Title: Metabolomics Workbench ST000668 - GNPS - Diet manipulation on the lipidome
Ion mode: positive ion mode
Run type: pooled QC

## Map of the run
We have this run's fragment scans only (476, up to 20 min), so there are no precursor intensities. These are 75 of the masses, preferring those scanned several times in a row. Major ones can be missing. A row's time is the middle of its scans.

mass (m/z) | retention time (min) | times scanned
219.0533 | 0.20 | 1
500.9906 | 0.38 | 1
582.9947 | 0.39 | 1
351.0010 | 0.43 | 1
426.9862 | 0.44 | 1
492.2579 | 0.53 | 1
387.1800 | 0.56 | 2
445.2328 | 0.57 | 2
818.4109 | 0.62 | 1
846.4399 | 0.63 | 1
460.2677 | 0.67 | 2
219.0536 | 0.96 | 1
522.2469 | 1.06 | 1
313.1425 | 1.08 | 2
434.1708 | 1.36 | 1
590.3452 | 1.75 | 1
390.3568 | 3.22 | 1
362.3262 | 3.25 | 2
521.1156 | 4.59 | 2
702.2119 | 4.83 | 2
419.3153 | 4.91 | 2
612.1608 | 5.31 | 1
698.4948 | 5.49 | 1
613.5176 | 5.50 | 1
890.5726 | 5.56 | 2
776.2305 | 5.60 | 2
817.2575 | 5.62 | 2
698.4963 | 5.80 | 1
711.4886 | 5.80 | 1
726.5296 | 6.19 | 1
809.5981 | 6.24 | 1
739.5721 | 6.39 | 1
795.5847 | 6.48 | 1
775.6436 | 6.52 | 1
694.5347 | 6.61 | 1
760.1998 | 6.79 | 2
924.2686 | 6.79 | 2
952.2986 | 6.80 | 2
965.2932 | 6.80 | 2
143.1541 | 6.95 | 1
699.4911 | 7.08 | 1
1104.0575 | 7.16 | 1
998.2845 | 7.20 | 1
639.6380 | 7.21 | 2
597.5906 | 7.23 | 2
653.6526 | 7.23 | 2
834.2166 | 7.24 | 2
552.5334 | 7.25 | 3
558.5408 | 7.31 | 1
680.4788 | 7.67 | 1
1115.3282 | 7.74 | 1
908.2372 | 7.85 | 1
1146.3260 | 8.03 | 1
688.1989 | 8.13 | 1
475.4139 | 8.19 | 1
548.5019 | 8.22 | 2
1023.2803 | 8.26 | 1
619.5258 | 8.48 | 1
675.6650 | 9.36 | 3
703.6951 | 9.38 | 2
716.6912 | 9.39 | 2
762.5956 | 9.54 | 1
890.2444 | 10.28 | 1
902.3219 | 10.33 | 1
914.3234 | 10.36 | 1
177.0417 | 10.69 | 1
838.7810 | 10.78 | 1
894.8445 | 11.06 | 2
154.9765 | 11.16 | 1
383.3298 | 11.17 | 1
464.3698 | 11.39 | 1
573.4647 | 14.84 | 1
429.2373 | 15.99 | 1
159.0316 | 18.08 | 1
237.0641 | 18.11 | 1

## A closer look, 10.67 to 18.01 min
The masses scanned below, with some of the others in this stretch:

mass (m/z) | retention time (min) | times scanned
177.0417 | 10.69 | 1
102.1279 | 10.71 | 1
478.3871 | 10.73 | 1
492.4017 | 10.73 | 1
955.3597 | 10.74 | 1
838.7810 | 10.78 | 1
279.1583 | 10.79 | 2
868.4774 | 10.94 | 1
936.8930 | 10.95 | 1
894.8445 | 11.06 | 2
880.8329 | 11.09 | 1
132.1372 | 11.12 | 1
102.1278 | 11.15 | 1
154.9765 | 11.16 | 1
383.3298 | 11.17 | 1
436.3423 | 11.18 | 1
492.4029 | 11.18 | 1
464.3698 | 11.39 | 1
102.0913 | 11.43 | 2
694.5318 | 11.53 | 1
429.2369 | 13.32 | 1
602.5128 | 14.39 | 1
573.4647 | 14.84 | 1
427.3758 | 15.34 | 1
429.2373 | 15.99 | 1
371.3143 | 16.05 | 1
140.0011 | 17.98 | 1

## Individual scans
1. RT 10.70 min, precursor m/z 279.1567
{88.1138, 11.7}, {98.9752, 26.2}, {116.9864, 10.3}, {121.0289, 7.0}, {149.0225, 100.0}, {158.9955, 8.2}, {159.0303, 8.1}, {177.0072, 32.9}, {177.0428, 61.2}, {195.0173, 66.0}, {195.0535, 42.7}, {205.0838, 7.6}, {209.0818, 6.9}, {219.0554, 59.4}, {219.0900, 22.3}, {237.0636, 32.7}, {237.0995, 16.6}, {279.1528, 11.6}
Likely formula C16H22O4 ([M+H]+, ion C16H23O4+). Some main peaks are unassigned, so the spectrum may be mixed.

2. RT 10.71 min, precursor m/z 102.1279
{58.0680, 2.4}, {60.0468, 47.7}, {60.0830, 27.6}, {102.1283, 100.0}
Tentative composition C6H16N+.

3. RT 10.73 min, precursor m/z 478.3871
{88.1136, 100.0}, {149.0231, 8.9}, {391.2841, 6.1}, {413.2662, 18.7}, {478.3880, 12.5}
Tentative composition C29H52NO4+. A better scan would help confirm this. Some main peaks are unassigned, so the spectrum may be mixed.

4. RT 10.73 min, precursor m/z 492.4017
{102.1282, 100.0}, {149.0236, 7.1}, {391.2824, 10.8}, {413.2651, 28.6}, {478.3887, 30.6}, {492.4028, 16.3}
Tentative composition C30H54NO4+.
Assigned peaks: m/z 102.1282 C6H16N+; m/z 149.0236 C8H5O3+; m/z 391.2824 C24H39O4+; m/z 478.3887 C29H52NO4+ (CH2 lost); m/z 492.4028 precursor

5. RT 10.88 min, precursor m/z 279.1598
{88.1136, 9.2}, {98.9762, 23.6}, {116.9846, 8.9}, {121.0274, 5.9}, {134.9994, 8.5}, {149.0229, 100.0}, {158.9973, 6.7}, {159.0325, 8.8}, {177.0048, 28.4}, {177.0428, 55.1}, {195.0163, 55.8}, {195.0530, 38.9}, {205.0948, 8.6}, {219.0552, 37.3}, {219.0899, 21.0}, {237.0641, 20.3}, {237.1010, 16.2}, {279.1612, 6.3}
Likely formula C16H22O4 ([M+H]+, ion C16H23O4+). Some main peaks are unassigned, so the spectrum may be mixed.

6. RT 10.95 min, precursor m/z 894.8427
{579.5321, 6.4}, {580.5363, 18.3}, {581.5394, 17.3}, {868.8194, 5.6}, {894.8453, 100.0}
Ion formula C56H112NO6+; adduct and structure open.

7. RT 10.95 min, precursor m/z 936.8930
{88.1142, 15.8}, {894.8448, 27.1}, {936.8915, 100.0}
Ion formula C59H118NO6+; adduct and structure open. Likely class: Glycerolipids.
Assigned peaks: m/z 894.8448 C56H112NO6+ (C3H6 lost); m/z 936.8915 precursor

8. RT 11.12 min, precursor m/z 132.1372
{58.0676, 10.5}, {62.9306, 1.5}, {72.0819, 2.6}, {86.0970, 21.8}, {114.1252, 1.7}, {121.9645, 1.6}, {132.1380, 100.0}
Tentative composition C7H18NO+. A better scan would help confirm this.
Assigned peaks: m/z 86.0970 C5H12N+ (C2H6O lost); m/z 132.1380 precursor

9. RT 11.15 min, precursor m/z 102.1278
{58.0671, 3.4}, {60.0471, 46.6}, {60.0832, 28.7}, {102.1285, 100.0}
Tentative composition C6H16N+.

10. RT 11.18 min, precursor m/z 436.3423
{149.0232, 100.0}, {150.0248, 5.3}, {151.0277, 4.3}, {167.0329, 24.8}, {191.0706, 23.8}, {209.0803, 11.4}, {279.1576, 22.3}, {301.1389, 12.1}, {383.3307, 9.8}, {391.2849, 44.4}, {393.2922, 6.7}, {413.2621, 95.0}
Tentative composition C26H46NO4+. Likely class: Benzene and substituted derivatives. A better scan would help confirm this.
Ranked candidates for C26H42O4 [M+NH4]+: Diisononyl phthalate, CC(C)CCCCCCOC(=O)c1ccccc1C(=O)OCCCCCCC(C)C: 0.23; Octyl decyl phthalate, CCCCCCCCCCOC(=O)c1ccccc1C(=O)OCCCCCCCC: 0.05; Dinonyl phthalate, CCCCCCCCCOC(=O)c1ccccc1C(=O)OCCCCCCCCC: 0.04; other: 0.68
Assigned peaks: m/z 149.0232 C8H5O3+; m/z 167.0329 C8H7O4+; m/z 191.0706 C11H11O3+; m/z 209.0803 C11H13O4+; m/z 279.1576 C16H23O4+; m/z 391.2849 C24H39O4+ (C2H7N lost)

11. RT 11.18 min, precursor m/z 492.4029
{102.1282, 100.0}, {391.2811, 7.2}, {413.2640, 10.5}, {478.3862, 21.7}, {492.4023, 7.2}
Tentative composition C30H54NO4+.
Assigned peaks: m/z 102.1282 C6H16N+; m/z 478.3862 C29H52NO4+ (CH2 lost); m/z 492.4023 precursor

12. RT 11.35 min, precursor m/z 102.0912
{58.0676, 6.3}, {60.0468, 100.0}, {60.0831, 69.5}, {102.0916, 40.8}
Tentative composition C5H12NO+.

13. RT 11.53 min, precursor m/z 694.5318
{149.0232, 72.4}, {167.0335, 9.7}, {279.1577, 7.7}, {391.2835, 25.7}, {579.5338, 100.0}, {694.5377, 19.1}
Ion formula C37H77NO8P+; adduct and structure open.

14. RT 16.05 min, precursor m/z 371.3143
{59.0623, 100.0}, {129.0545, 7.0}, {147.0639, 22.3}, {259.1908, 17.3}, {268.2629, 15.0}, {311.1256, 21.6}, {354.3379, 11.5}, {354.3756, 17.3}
Tentative composition C22H43O4+. This spectrum alone may not be enough to confirm it.

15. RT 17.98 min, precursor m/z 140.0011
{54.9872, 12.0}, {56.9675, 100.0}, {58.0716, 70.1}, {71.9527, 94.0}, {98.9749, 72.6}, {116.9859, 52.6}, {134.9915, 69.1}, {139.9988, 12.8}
Likely inorganic or metal-containing ion.

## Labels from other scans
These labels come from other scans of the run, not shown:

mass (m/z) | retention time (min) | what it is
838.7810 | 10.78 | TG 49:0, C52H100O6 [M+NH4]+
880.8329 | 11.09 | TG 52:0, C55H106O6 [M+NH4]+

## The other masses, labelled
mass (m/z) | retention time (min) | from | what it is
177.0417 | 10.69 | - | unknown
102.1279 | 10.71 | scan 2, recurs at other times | tentatively C6H16N+ (perhaps background, or a peak's tail)
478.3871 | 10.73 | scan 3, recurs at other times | tentatively C29H52NO4+ (the spectrum may be mixed) (perhaps background, or a peak's tail)
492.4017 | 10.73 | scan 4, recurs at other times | tentatively C30H54NO4+ (perhaps background, or a peak's tail)
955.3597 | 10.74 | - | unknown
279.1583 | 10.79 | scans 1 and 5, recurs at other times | probably C16H22O4 [M+H]+ (the spectrum may be mixed) (perhaps background, or a peak's tail)
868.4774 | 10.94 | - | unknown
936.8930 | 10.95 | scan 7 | C59H118NO6+
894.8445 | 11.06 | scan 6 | probably C56H112NO6+
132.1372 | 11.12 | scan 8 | tentatively C7H18NO+
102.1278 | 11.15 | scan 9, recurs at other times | tentatively C6H16N+ (perhaps background, or a peak's tail)
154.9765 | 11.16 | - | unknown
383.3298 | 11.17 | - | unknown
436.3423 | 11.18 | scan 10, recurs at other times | tentatively C26H46NO4+ (perhaps background, or a peak's tail)
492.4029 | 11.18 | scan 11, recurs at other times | tentatively C30H54NO4+ (perhaps background, or a peak's tail)
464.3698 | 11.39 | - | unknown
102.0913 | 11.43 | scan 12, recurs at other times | tentatively C5H12NO+ (perhaps background, or a peak's tail)
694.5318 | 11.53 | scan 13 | probably C37H77NO8P+
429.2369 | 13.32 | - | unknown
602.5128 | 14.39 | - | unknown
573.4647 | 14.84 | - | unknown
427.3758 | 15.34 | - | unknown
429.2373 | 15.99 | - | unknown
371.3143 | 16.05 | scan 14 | tentatively C22H43O4+
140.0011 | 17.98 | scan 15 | probably an inorganic or metal-containing ion